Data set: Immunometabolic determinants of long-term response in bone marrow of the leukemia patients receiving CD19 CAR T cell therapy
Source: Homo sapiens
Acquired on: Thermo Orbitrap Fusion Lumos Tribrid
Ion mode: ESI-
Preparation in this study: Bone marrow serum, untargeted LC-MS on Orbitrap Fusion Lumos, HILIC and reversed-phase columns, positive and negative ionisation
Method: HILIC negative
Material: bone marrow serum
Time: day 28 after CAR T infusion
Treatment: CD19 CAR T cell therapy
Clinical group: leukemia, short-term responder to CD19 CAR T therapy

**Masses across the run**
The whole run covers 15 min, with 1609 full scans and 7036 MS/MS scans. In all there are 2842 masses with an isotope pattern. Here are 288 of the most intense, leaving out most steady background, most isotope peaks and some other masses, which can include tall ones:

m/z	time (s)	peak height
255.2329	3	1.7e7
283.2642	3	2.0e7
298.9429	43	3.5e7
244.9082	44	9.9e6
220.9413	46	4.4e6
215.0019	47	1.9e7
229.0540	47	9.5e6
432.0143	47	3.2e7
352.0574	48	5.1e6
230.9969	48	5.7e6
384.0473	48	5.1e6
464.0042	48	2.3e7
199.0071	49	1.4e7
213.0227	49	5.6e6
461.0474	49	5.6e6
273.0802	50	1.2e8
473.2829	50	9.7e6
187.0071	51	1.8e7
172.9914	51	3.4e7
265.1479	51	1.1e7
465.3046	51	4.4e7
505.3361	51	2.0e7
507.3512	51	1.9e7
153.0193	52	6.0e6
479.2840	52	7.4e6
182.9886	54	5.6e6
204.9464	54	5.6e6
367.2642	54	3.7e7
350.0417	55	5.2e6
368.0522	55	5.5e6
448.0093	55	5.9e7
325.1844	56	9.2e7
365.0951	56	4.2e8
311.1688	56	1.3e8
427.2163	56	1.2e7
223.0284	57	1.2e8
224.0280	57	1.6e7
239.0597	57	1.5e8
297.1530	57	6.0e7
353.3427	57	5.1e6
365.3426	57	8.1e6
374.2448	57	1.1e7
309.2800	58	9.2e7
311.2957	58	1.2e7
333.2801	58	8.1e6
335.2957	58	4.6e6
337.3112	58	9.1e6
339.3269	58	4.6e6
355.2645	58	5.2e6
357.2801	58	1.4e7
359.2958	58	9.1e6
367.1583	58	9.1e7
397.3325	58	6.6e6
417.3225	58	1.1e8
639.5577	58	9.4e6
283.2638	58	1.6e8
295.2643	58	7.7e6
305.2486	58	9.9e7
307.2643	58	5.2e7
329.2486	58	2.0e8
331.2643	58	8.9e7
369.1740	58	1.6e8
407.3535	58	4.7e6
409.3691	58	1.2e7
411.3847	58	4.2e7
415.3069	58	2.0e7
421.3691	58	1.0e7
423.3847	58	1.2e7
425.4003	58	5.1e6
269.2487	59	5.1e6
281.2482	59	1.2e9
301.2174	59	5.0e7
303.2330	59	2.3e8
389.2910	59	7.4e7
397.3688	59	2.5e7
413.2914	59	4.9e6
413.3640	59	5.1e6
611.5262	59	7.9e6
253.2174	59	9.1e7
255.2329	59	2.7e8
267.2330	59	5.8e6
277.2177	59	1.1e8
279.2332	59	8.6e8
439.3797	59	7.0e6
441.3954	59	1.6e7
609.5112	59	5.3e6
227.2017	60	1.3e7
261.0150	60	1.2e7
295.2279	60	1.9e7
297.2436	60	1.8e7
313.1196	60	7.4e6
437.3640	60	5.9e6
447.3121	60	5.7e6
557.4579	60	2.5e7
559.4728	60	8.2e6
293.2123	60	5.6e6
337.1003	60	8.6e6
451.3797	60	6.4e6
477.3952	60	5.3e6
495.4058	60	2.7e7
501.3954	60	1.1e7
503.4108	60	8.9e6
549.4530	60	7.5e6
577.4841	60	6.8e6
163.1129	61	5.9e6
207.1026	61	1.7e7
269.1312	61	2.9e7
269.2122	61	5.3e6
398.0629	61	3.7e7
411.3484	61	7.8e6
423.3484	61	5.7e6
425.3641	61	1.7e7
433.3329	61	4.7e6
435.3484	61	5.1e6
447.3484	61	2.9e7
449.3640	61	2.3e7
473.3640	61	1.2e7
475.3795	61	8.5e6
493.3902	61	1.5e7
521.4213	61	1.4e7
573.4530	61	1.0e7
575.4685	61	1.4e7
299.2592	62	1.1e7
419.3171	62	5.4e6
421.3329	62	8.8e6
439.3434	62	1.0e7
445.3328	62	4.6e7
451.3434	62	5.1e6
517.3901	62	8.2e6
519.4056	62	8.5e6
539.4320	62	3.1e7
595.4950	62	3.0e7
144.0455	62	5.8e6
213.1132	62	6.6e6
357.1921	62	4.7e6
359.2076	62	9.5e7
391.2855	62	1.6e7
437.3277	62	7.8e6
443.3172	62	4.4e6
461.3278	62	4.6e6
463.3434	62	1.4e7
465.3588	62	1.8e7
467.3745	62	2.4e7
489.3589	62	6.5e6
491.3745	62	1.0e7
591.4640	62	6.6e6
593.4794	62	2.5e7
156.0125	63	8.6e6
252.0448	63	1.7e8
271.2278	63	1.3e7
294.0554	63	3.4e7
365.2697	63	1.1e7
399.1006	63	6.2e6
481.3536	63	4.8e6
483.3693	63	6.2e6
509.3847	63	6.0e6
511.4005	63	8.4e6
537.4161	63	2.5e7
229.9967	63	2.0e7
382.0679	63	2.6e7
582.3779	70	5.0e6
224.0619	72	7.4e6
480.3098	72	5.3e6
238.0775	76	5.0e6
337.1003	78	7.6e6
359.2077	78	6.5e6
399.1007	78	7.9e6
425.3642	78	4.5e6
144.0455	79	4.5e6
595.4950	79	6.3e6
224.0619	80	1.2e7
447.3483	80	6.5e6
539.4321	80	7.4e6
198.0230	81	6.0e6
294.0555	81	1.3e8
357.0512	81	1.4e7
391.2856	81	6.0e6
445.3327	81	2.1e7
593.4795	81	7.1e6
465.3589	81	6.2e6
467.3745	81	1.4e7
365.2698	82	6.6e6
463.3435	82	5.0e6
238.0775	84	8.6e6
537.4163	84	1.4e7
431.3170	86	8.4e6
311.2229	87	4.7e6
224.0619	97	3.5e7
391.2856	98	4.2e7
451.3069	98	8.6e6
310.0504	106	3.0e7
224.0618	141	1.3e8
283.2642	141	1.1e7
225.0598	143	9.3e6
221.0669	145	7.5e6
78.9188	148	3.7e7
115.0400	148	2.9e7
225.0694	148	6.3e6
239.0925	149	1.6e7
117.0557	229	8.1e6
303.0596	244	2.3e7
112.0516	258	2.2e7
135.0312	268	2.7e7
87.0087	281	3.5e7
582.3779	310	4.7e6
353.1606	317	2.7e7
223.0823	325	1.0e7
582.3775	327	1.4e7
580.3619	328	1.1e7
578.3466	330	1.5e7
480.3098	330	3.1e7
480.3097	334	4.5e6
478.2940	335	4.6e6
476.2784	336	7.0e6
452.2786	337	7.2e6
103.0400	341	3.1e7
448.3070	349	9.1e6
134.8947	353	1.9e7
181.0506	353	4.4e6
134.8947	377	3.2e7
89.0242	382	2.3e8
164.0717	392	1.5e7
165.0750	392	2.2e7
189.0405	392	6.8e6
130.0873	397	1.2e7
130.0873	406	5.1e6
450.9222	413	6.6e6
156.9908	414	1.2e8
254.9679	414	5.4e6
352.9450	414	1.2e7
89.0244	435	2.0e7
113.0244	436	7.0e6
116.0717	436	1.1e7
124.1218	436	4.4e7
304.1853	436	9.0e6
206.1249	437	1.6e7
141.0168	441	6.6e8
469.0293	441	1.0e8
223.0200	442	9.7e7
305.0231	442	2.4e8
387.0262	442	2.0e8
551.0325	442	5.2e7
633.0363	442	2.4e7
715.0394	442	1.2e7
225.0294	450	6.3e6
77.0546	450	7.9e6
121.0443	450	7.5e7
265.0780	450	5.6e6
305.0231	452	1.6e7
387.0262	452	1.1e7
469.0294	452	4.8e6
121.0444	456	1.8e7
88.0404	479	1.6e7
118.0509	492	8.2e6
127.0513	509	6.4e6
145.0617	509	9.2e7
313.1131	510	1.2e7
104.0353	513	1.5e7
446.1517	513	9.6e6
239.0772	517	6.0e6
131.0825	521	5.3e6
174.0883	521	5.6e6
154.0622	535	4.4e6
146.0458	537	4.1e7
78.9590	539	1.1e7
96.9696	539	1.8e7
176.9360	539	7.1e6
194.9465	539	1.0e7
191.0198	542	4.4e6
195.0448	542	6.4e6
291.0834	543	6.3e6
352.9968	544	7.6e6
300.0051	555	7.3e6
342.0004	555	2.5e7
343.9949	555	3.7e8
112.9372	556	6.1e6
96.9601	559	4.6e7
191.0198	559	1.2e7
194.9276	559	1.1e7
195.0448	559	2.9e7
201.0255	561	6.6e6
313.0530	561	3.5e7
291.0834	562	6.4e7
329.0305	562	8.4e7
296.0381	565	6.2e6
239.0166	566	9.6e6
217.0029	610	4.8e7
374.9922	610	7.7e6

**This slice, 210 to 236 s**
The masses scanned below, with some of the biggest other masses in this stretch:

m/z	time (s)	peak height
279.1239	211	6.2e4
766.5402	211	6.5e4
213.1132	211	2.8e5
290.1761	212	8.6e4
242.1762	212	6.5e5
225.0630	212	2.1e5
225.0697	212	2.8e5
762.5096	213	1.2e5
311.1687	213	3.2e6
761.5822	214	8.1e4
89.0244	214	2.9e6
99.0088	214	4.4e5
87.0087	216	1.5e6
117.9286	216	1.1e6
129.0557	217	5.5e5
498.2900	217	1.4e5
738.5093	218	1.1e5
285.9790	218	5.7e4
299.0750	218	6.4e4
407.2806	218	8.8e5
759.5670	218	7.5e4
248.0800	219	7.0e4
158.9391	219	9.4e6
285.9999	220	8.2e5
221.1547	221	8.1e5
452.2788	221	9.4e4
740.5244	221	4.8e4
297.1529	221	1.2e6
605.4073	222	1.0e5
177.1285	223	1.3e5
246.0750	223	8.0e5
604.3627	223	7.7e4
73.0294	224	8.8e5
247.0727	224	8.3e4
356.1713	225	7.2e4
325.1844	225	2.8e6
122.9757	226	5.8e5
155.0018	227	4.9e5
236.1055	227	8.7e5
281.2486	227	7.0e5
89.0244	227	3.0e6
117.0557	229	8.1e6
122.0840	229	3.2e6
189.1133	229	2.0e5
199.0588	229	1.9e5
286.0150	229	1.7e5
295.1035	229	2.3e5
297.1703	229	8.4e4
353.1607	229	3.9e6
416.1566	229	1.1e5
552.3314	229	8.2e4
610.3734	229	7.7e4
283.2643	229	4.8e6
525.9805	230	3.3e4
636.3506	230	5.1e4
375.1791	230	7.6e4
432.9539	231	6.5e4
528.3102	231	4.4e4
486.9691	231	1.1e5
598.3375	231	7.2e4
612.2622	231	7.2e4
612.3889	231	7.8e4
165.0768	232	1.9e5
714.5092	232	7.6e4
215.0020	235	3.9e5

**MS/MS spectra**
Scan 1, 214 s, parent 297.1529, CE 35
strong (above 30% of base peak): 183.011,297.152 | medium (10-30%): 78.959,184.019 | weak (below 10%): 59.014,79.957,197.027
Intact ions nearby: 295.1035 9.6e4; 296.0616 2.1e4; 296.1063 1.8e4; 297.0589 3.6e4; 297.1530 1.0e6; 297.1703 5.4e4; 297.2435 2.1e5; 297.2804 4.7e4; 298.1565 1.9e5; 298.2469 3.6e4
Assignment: C16H25O3S-; most likely C16H26O3S as [M-H]-. No structure assigned. (p = 0.98). Class: Benzene and substituted derivatives.
Fragment ions:
  297.152 = C16H25O3S- (precursor)
  197.027 = C9H9O3S-
  184.019 = C8H8O3S-•
  183.011 = C8H7O3S-
  59.014 = C2H3O2-
Structure candidates for C16H26O3S [M-H]-, most likely first:
  0.12 4-decan-3-ylbenzenesulfonic acid, CCCCCCCC(CC)c1ccc(S(=O)(=O)O)cc1
  0.07 4-decan-2-ylbenzenesulfonic acid, CCCCCCCCC(C)c1ccc(S(=O)(=O)O)cc1
  0.05 4-decylbenzenesulfonic acid, CCCCCCCCCCc1ccc(S(=O)(=O)O)cc1
  0.04 4-decan-5-ylbenzenesulfonic acid, CCCCCC(CCCC)c1ccc(S(=O)(=O)O)cc1
  0.04 C10-LAS, CCCCCCC(CCC)c1ccc(S(=O)(=O)O)cc1
  0.68 other

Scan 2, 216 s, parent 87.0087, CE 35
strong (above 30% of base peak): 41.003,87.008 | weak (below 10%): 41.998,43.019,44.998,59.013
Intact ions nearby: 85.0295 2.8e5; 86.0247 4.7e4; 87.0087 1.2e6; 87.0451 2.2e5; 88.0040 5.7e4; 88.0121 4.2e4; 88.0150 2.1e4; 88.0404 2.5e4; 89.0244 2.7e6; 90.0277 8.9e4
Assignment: The ion is C3H3O3-. (p = 1.00).
Fragment ions:
  87.008 = C3H3O3- (precursor)
  59.013 = C2H3O2- (CO lost)
  43.019 = C2H3O- (CO2 lost)
  41.003 = C2HO- (CH2O2 lost)

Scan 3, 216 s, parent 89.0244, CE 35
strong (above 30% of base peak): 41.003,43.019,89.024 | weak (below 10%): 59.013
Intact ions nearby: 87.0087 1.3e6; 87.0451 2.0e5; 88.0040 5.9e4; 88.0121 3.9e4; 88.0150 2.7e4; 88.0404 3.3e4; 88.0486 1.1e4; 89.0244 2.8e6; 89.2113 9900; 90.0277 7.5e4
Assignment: The ion is C3H5O3-. (p = 1.00).
Fragment ions:
  89.024 = C3H5O3- (precursor)
  43.019 = C2H3O- (CH2O2 lost)
  41.003 = C2HO- (CH4O2 lost)

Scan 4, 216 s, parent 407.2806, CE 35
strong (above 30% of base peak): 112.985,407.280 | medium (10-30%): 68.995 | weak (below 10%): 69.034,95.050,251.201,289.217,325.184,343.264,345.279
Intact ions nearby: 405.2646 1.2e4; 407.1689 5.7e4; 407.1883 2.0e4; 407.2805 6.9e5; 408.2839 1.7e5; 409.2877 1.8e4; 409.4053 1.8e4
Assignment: The ion is C24H39O5-.

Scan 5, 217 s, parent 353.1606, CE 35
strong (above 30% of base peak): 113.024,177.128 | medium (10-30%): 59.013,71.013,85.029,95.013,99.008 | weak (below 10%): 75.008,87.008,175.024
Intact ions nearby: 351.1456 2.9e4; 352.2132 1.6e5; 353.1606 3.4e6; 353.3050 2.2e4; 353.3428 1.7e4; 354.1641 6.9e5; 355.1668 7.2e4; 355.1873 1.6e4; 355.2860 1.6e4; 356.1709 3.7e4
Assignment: C18H25O7-; most likely C18H26O7 as [M-H]-. No structure assigned. (p = 0.98).
Fragment ions:
  177.128 = C12H17O-
  175.024 = C6H7O6-
  113.024 = C5H5O3-
  99.008 = C4H3O3-
  95.013 = C5H3O2-
  87.008 = C3H3O3-
  85.029 = C4H5O2-
  75.008 = C2H3O3-
  71.013 = C3H3O2-
  59.013 = C2H3O2-
Structure candidates for C18H26O7 [M-H]-, most likely first:
  0.50 Propofol .beta.-Glucuronide, CC(C)c1cccc(C(C)C)c1OC1OC(C(=O)O)C(O)C(O)C1O
  0.03 CCCCCCc1ccc(OC2OC(C(=O)O)C(O)C(O)C2O)cc1 (in silico)
  0.47 other

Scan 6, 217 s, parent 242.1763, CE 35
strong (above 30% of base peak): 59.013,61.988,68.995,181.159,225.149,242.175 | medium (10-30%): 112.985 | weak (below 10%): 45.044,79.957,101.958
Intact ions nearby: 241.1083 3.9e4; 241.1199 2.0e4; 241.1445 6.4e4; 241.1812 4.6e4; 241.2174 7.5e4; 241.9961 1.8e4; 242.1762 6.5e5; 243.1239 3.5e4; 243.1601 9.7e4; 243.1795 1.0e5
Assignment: The ion is C13H24NO3-. (p = 0.97).
Fragment ions:
  242.175 = C13H24NO3- (precursor)
  225.149 = C13H21O3- (NH3 lost)
  181.159 = C12H21O- (CH3NO2 lost)
  59.013 = C2H3O2-

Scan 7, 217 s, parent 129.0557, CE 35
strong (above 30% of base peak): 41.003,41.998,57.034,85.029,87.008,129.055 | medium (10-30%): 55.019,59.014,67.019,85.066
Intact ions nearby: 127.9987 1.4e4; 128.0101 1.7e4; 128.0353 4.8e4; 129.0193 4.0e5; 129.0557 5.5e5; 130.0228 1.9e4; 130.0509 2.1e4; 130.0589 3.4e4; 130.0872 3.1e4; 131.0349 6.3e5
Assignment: The ion is C6H9O3-. (p = 1.00).
Fragment ions:
  129.055 = C6H9O3- (precursor)
  87.008 = C3H3O3- (C3H6 lost)
  85.066 = C5H9O- (CO2 lost)
  85.029 = C4H5O2- (C2H4O lost)
  67.019 = C4H3O- (C2H6O2 lost)
  59.014 = C2H3O2- (C4H6O lost)
  57.034 = C3H5O- (C3H4O2 lost)
  55.019 = C3H3O- (C3H6O2 lost)
  41.003 = C2HO- (C4H8O2 lost)

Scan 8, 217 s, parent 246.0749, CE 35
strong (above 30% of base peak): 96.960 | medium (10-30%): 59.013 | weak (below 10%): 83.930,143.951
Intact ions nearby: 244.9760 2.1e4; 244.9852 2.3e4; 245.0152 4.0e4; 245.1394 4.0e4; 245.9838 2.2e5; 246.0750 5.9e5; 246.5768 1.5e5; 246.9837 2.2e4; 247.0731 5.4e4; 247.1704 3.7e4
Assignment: Likely inorganic or metal-containing ion. (p = 0.80)

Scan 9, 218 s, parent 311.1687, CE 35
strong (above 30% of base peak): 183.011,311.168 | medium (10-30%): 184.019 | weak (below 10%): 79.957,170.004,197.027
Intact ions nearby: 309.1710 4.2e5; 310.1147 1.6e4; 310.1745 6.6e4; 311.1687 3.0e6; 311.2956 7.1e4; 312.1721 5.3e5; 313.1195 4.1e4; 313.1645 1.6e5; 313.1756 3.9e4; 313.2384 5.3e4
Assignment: C17H27O3S-; most likely C17H28O3S as [M-H]-. No structure assigned. (p = 0.99). Class: Benzene and substituted derivatives.
Fragment ions:
  311.168 = C17H27O3S- (precursor)
  197.027 = C9H9O3S-
  184.019 = C8H8O3S-•
  183.011 = C8H7O3S-
Structure candidates for C17H28O3S [M-H]-, most likely first:
  0.13 4-undecan-3-ylbenzenesulfonic acid, CCCCCCCCC(CC)c1ccc(S(=O)(=O)O)cc1
  0.11 4-undecan-6-ylbenzenesulfonic acid, CCCCCC(CCCCC)c1ccc(S(=O)(=O)O)cc1
  0.07 C11-LAS, CCCCCCC(CCCC)c1ccc(S(=O)(=O)O)cc1
  0.07 4-undecan-2-ylbenzenesulfonic acid, CCCCCCCCCC(C)c1ccc(S(=O)(=O)O)cc1
  0.62 other

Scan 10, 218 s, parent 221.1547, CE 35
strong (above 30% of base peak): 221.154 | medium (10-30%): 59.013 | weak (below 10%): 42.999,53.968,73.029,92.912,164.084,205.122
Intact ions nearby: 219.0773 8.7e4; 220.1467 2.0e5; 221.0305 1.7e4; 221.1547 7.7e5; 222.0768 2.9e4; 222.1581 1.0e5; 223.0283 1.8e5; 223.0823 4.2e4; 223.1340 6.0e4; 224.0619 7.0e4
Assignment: C14H21O2-; most likely C14H22O2 as [M-H]-. No structure assigned. (p = 0.97).
Fragment ions:
  221.154 = C14H21O2- (precursor)
  205.122 = C13H17O2- (CH4 lost)
  164.084 = C10H12O2-•
  73.029 = C3H5O2-
  59.013 = C2H3O2-
Structure candidates for C14H22O2 [M-H]-, most likely first:
  0.33 2,5-Di-tert-butylhydroquinone, CC(C)(C)c1cc(O)c(C(C)(C)C)cc1O
  0.14 2,6-Di-tert-butylhydroquinone, CC(C)(C)c1cc(O)cc(C(C)(C)C)c1O
  0.53 other

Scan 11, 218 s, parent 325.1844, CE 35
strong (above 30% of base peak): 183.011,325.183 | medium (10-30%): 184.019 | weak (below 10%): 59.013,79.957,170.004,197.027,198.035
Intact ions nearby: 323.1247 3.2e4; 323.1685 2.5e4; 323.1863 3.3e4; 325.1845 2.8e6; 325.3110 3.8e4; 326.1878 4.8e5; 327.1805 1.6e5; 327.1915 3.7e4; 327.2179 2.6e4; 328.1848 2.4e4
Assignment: The ion is C18H29O3S-. (p = 1.00). Class: Benzene and substituted derivatives.
Fragment ions:
  325.183 = C18H29O3S- (precursor)
  197.027 = C9H9O3S-
  184.019 = C8H8O3S-•
  183.011 = C8H7O3S-
  59.013 = C2H3O2-

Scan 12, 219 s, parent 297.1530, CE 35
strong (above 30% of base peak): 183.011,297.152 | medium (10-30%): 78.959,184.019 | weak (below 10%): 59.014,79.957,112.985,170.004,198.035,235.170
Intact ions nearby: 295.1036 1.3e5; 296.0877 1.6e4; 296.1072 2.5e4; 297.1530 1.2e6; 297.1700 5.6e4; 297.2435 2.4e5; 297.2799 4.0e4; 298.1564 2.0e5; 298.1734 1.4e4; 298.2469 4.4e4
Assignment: C16H25O3S-; most likely C16H26O3S as [M-H]-. No structure assigned. (p = 0.97).
Fragment ions:
  297.152 = C16H25O3S- (precursor)
  184.019 = C8H8O3S-•
  183.011 = C8H7O3S-
Structure candidates for C16H26O3S [M-H]-, most likely first:
  0.11 4-decan-3-ylbenzenesulfonic acid, CCCCCCCC(CC)c1ccc(S(=O)(=O)O)cc1
  0.07 4-decan-2-ylbenzenesulfonic acid, CCCCCCCCC(C)c1ccc(S(=O)(=O)O)cc1
  0.05 4-decylbenzenesulfonic acid, CCCCCCCCCCc1ccc(S(=O)(=O)O)cc1
  0.04 4-decan-5-ylbenzenesulfonic acid, CCCCCC(CCCC)c1ccc(S(=O)(=O)O)cc1
  0.04 C10-LAS, CCCCCCC(CCC)c1ccc(S(=O)(=O)O)cc1
  0.69 other

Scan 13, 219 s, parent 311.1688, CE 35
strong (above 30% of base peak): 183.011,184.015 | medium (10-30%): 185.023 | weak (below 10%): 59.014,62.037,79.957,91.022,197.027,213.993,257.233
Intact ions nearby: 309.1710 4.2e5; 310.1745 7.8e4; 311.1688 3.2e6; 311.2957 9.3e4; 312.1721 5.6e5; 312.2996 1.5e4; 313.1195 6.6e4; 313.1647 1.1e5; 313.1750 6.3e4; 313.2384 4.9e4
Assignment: C17H27O3S-; most likely C17H28O3S as [M-H]-. No structure assigned. (p = 0.95).
Fragment ions:
  197.027 = C9H9O3S-
  183.011 = C8H7O3S-
  91.022 = C3H7OS-
  59.014 = C2H3O2-
Structure candidates for C17H28O3S [M-H]-, most likely first:
  0.08 4-undecan-3-ylbenzenesulfonic acid, CCCCCCCCC(CC)c1ccc(S(=O)(=O)O)cc1
  0.06 4-undecylbenzenesulfonic acid, CCCCCCCCCCCc1ccc(S(=O)(=O)O)cc1
  0.04 C11-LAS, CCCCCCC(CCCC)c1ccc(S(=O)(=O)O)cc1
  0.04 4-undecan-2-ylbenzenesulfonic acid, CCCCCCCCCC(C)c1ccc(S(=O)(=O)O)cc1
  0.03 4-undecan-4-ylbenzenesulfonic acid, CCCCCCCC(CCC)c1ccc(S(=O)(=O)O)cc1 (in silico)
  0.75 other

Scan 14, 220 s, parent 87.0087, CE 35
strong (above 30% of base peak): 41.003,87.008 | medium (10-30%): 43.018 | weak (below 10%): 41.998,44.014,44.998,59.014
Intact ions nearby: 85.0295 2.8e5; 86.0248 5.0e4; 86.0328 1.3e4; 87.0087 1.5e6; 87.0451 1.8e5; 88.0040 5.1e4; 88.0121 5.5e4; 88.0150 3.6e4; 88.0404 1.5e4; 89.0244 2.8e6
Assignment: The ion is C3H3O3-. (p = 1.00).
Fragment ions:
  87.008 = C3H3O3- (precursor)
  44.998 = CHO2- (C2H2O lost)
  43.018 = C2H3O- (CO2 lost)
  41.003 = C2HO- (CH2O2 lost)

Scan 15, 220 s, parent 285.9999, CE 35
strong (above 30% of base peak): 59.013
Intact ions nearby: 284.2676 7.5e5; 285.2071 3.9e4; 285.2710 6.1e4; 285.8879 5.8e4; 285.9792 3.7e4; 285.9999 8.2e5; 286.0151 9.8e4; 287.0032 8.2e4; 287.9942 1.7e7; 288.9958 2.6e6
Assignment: Formula candidates: C5H10N3O7P2- 0.18; C6H10ClN3O6P- 0.13. Low-mass fragments fit 59.013 C2H3O2-.

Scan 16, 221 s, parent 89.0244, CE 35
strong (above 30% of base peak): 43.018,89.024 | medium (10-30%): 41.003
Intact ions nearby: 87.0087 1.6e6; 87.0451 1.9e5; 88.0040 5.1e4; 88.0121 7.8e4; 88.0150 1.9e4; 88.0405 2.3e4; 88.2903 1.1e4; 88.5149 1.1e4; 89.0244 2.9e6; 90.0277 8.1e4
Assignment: The ion is C3H5O3-. (p = 1.00).
Fragment ions:
  89.024 = C3H5O3- (precursor)
  43.018 = C2H3O- (CH2O2 lost)
  41.003 = C2HO- (CH4O2 lost)

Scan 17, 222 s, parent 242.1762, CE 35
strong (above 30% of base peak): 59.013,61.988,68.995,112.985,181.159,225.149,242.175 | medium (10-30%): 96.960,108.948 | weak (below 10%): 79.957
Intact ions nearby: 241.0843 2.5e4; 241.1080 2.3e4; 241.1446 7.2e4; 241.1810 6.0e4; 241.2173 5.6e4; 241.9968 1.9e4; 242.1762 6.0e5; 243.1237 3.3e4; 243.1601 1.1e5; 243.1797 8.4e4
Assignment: The ion is C13H24NO3-. (p = 0.97).
Fragment ions:
  242.175 = C13H24NO3- (precursor)
  225.149 = C13H21O3- (NH3 lost)
  181.159 = C12H21O- (CH3NO2 lost)
  59.013 = C2H3O2-

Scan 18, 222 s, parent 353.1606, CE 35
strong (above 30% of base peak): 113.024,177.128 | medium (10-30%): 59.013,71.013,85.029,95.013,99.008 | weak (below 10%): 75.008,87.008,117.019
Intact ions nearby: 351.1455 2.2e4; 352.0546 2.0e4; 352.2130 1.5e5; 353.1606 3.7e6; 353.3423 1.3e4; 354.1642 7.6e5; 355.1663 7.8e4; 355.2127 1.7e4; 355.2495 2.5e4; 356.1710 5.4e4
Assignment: C18H25O7-; most likely C18H26O7 as [M-H]-. No structure assigned. (p = 0.98). Class: Organooxygen compounds.
Fragment ions:
  177.128 = C12H17O-
  117.019 = C4H5O4-
  113.024 = C5H5O3-
  99.008 = C4H3O3-
  95.013 = C5H3O2-
  87.008 = C3H3O3-
  85.029 = C4H5O2-
  75.008 = C2H3O3-
  71.013 = C3H3O2-
  59.013 = C2H3O2-
Structure candidates for C18H26O7 [M-H]-, most likely first:
  0.50 Propofol .beta.-Glucuronide, CC(C)c1cccc(C(C)C)c1OC1OC(C(=O)O)C(O)C(O)C1O
  0.03 CCCCCCc1ccc(OC2OC(C(=O)O)C(O)C(O)C2O)cc1 (in silico)
  0.47 other

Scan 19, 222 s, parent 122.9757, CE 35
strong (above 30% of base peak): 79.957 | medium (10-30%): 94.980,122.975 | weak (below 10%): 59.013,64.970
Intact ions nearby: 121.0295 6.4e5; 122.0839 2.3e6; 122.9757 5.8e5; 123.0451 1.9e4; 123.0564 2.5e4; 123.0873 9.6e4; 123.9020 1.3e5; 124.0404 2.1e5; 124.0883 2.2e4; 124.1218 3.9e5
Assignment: C2H3O4S-; most likely C2H4O4S as [M-H]-. No structure assigned. (p = 1.00).
Fragment ions:
  122.975 = C2H3O4S- (precursor)
  94.980 = CH3O3S- (CO lost)
  59.013 = C2H3O2- (O2S lost)
Structure candidates for C2H4O4S [M-H]-, most likely first:
  0.48 Sulfoacetaldehyde, O=CCS(=O)(=O)O
  0.04 oxirane-2-sulfonic acid, O=S(=O)(O)C1CO1
  0.48 other

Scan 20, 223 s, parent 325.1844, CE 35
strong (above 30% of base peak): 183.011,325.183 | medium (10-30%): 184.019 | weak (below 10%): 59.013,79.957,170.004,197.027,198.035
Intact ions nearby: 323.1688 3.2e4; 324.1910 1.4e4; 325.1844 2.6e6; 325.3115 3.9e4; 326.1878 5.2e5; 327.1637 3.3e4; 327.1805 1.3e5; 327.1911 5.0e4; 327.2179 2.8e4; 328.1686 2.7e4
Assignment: The ion is C18H29O3S-. (p = 1.00). Class: Benzene and substituted derivatives.
Fragment ions:
  325.183 = C18H29O3S- (precursor)
  197.027 = C9H9O3S-
  184.019 = C8H8O3S-•
  183.011 = C8H7O3S-
  59.013 = C2H3O2-

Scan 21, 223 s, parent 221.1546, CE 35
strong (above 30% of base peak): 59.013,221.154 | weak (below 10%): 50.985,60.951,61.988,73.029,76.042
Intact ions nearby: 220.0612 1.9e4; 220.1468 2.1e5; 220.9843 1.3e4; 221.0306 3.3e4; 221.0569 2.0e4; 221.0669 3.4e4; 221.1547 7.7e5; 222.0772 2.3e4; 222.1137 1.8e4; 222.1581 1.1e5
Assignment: The ion is C14H21O2-. (p = 1.00). Class: Benzene and substituted derivatives.
Fragment ions:
  221.154 = C14H21O2- (precursor)
  73.029 = C3H5O2-
  59.013 = C2H3O2-

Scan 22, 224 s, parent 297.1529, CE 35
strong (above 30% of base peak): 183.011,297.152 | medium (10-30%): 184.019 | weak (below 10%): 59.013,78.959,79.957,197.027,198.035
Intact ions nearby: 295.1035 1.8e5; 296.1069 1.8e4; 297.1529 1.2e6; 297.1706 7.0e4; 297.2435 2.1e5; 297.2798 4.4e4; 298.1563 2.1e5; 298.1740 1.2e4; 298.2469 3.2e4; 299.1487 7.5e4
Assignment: C16H25O3S-; most likely C16H26O3S as [M-H]-. No structure assigned. (p = 0.97).
Fragment ions:
  297.152 = C16H25O3S- (precursor)
  184.019 = C8H8O3S-•
  183.011 = C8H7O3S-
  59.013 = C2H3O2-
Structure candidates for C16H26O3S [M-H]-, most likely first:
  0.12 4-decan-3-ylbenzenesulfonic acid, CCCCCCCC(CC)c1ccc(S(=O)(=O)O)cc1
  0.07 4-decan-2-ylbenzenesulfonic acid, CCCCCCCCC(C)c1ccc(S(=O)(=O)O)cc1
  0.05 4-decylbenzenesulfonic acid, CCCCCCCCCCc1ccc(S(=O)(=O)O)cc1
  0.04 4-decan-5-ylbenzenesulfonic acid, CCCCCC(CCCC)c1ccc(S(=O)(=O)O)cc1
  0.04 C10-LAS, CCCCCCC(CCC)c1ccc(S(=O)(=O)O)cc1
  0.68 other

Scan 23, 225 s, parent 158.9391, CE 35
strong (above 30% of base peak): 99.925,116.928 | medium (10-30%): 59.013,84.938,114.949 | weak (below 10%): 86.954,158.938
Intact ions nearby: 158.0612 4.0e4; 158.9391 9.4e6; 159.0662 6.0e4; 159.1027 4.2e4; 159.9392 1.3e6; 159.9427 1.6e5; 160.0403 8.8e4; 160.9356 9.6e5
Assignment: Likely inorganic or metal-containing ion. (p = 0.80)

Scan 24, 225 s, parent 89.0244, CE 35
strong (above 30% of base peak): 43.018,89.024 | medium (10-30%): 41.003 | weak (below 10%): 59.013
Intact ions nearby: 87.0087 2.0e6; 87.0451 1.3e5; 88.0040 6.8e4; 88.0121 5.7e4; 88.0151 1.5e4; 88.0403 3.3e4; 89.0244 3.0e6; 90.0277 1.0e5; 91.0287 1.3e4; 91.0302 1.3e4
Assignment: The ion is C3H5O3-. (p = 1.00).
Fragment ions:
  89.024 = C3H5O3- (precursor)
  43.018 = C2H3O- (CH2O2 lost)
  41.003 = C2HO- (CH4O2 lost)

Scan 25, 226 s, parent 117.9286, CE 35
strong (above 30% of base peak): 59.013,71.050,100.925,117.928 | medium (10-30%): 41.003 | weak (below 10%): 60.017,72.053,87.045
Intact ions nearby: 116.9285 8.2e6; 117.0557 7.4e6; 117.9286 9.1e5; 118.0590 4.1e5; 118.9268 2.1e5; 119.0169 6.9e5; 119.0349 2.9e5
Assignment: Unassigned.

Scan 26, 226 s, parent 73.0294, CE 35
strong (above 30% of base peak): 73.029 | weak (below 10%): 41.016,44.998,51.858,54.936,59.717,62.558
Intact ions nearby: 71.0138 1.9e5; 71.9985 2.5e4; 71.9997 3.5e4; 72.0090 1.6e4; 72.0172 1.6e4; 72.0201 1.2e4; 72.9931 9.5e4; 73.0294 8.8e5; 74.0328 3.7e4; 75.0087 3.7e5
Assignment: Tentative composition C3H5O2-.

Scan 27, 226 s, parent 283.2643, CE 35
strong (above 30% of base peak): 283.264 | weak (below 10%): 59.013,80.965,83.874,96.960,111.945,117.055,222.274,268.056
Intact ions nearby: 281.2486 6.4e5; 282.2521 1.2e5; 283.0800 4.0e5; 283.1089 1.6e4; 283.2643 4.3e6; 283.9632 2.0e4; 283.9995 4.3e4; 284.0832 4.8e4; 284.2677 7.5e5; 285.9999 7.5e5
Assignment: C18H35O2-; most likely C18H36O2 as [M-H]-. No structure assigned.

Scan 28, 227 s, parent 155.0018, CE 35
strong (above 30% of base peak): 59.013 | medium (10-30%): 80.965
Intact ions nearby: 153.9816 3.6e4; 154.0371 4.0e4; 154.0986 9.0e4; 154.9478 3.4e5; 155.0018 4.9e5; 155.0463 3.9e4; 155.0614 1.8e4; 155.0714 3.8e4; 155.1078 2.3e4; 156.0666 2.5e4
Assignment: Tentative composition C3H7O5S-. This scan alone may not settle the call. (p = 0.70) The spectrum may be mixed.
Fragment ions:
  80.965 = HO3S- (C3H6O2 lost)
  59.013 = C2H3O2- (CH4O3S lost)

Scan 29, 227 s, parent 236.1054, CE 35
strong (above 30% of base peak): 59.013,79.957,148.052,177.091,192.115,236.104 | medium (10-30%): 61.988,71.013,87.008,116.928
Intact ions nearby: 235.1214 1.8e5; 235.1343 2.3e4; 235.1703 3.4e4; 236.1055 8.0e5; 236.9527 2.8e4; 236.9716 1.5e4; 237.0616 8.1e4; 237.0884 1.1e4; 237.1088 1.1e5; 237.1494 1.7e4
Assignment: Formula candidates: C9H19NO4P- 0.16. Mass differences fit CO2 to 192.115. Low-mass fragments fit 87.008 C3H3O3-, 71.013 C3H3O2-, 59.013 C2H3O2-.

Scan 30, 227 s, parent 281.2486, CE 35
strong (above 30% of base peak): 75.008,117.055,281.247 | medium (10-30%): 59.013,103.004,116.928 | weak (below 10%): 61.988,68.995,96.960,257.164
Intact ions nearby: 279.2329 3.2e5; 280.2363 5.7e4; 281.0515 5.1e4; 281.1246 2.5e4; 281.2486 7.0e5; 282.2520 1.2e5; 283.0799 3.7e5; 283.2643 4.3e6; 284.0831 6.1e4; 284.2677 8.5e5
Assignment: Tentative composition C18H33O2-.

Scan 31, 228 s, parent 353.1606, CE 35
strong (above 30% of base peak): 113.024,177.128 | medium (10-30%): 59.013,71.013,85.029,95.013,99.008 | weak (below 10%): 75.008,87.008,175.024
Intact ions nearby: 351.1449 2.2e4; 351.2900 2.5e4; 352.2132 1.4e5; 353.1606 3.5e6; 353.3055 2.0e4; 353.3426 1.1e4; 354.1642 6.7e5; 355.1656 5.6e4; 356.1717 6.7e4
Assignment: C18H25O7-; most likely C18H26O7 as [M-H]-. No structure assigned. (p = 0.98). Class: Organooxygen compounds.
Fragment ions:
  177.128 = C12H17O-
  175.024 = C6H7O6-
  113.024 = C5H5O3-
  99.008 = C4H3O3-
  95.013 = C5H3O2-
  87.008 = C3H3O3-
  85.029 = C4H5O2-
  75.008 = C2H3O3-
  71.013 = C3H3O2-
  59.013 = C2H3O2-
Structure candidates for C18H26O7 [M-H]-, most likely first:
  0.50 Propofol .beta.-Glucuronide, CC(C)c1cccc(C(C)C)c1OC1OC(C(=O)O)C(O)C(O)C1O
  0.03 CCCCCCc1ccc(OC2OC(C(=O)O)C(O)C(O)C2O)cc1 (in silico)
  0.47 other

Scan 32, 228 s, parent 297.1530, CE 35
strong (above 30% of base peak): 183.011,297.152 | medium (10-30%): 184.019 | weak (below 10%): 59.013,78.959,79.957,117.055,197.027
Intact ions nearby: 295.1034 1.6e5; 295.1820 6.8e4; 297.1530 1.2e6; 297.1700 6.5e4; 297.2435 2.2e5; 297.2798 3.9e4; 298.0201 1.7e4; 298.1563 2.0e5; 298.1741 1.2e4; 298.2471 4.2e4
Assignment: C16H25O3S-; most likely C16H26O3S as [M-H]-. No structure assigned. (p = 0.98).
Fragment ions:
  297.152 = C16H25O3S- (precursor)
  184.019 = C8H8O3S-•
  183.011 = C8H7O3S-
Structure candidates for C16H26O3S [M-H]-, most likely first:
  0.12 4-decan-3-ylbenzenesulfonic acid, CCCCCCCC(CC)c1ccc(S(=O)(=O)O)cc1
  0.07 4-decan-2-ylbenzenesulfonic acid, CCCCCCCCC(C)c1ccc(S(=O)(=O)O)cc1
  0.05 4-decylbenzenesulfonic acid, CCCCCCCCCCc1ccc(S(=O)(=O)O)cc1
  0.04 4-decan-5-ylbenzenesulfonic acid, CCCCCC(CCCC)c1ccc(S(=O)(=O)O)cc1
  0.04 C10-LAS, CCCCCCC(CCC)c1ccc(S(=O)(=O)O)cc1
  0.68 other

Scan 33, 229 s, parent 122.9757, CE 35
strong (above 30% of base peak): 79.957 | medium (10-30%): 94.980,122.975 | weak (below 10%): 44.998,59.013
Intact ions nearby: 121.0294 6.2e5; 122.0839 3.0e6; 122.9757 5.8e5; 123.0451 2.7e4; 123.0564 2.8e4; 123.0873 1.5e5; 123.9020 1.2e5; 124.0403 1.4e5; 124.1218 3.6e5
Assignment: C2H3O4S-; most likely C2H4O4S as [M-H]-. No structure assigned. (p = 1.00).
Fragment ions:
  122.975 = C2H3O4S- (precursor)
  94.980 = CH3O3S- (CO lost)
  59.013 = C2H3O2- (O2S lost)
Structure candidates for C2H4O4S [M-H]-, most likely first:
  0.48 Sulfoacetaldehyde, O=CCS(=O)(=O)O
  0.04 oxirane-2-sulfonic acid, O=S(=O)(O)C1CO1
  0.48 other

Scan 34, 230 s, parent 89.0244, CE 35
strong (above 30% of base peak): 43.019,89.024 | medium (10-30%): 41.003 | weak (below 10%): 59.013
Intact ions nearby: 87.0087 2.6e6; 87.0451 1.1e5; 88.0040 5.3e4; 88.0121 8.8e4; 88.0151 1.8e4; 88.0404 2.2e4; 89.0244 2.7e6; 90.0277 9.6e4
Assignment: The ion is C3H5O3-. (p = 1.00).
Fragment ions:
  89.024 = C3H5O3- (precursor)
  43.019 = C2H3O- (CH2O2 lost)
  41.003 = C2HO- (CH4O2 lost)

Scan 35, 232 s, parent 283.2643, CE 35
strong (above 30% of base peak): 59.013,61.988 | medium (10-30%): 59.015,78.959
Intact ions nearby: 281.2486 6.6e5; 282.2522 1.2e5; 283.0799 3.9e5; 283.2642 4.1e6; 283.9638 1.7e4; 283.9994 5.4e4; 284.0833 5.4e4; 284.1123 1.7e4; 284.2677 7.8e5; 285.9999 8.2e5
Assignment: The ion is C18H35O2-. (p = 1.00).
Fragment ions:
  59.013 = C2H3O2-

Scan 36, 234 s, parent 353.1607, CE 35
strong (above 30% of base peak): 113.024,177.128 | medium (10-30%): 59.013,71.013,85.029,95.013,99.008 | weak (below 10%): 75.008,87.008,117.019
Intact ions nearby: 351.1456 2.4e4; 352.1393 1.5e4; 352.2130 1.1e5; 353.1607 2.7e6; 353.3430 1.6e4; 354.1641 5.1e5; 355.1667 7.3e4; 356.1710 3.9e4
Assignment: C18H25O7-; most likely C18H26O7 as [M-H]-. No structure assigned. (p = 0.98). Class: Organooxygen compounds.
Fragment ions:
  177.128 = C12H17O-
  117.019 = C4H5O4-
  113.024 = C5H5O3-
  99.008 = C4H3O3-
  95.013 = C5H3O2-
  87.008 = C3H3O3-
  85.029 = C4H5O2-
  75.008 = C2H3O3-
  71.013 = C3H3O2-
  59.013 = C2H3O2-
Structure candidates for C18H26O7 [M-H]-, most likely first:
  0.50 Propofol .beta.-Glucuronide, CC(C)c1cccc(C(C)C)c1OC1OC(C(=O)O)C(O)C(O)C1O
  0.03 CCCCCCc1ccc(OC2OC(C(=O)O)C(O)C(O)C2O)cc1 (in silico)
  0.47 other

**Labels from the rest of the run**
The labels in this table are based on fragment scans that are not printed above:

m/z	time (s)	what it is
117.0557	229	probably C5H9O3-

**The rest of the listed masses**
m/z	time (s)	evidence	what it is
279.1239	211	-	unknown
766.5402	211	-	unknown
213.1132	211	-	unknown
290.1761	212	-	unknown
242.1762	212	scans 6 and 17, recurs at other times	C13H24NO3- (perhaps background, or a peak's tail)
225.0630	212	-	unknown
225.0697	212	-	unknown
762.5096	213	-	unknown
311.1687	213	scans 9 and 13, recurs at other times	probably C17H28O3S [M-H]- (perhaps background, or a peak's tail)
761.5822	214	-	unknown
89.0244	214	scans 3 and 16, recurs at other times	C3H5O3- (perhaps background, or a peak's tail)
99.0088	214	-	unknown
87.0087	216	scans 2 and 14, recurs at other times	C3H3O3- (perhaps background, or a peak's tail)
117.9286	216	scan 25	unknown
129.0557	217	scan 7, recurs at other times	C6H9O3- (perhaps background, or a peak's tail)
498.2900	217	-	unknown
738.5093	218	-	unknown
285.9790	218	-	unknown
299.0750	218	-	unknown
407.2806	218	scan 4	probably C24H39O5-
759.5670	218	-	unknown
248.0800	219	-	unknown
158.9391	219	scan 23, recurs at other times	probably an inorganic or metal-containing ion (perhaps background, or a peak's tail)
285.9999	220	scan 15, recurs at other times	unknown (perhaps background, or a peak's tail)
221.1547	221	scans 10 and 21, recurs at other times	probably C14H22O2 [M-H]- (perhaps background, or a peak's tail)
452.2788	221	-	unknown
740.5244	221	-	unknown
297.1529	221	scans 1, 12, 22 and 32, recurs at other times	probably C16H26O3S [M-H]- (perhaps background, or a peak's tail)
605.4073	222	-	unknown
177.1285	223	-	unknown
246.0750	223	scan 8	probably an inorganic or metal-containing ion
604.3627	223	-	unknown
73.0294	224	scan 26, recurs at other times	tentatively C3H5O2- (perhaps background, or a peak's tail)
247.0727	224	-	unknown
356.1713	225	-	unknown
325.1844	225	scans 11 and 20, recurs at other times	C18H29O3S- (perhaps background, or a peak's tail)
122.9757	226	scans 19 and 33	probably C2H4O4S [M-H]-
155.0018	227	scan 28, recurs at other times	tentatively C3H7O5S- (the spectrum may be mixed) (perhaps background, or a peak's tail)
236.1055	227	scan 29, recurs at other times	unknown (perhaps background, or a peak's tail)
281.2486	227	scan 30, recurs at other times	tentatively C18H33O2- (perhaps background, or a peak's tail)
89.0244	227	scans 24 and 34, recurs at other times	C3H5O3- (perhaps background, or a peak's tail)
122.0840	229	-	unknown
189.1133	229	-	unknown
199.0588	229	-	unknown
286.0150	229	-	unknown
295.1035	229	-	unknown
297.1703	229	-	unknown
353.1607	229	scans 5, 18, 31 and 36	probably C18H26O7 [M-H]-
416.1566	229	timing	probably [M+NO3]- of the molecule that gives 353.1607 (C18H26O7)
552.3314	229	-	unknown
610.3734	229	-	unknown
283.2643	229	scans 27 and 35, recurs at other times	probably C18H36O2 [M-H]- (perhaps background, or a peak's tail)
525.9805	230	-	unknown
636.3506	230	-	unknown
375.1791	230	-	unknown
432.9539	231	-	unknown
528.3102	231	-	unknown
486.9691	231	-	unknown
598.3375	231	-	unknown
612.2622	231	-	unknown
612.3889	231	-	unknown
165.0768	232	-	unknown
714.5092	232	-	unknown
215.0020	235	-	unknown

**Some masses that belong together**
- At 229 s, 2 masses probably come from one molecule, C18H26O7: 353.1607 [M-H]- and 416.1566 [M+NO3]-.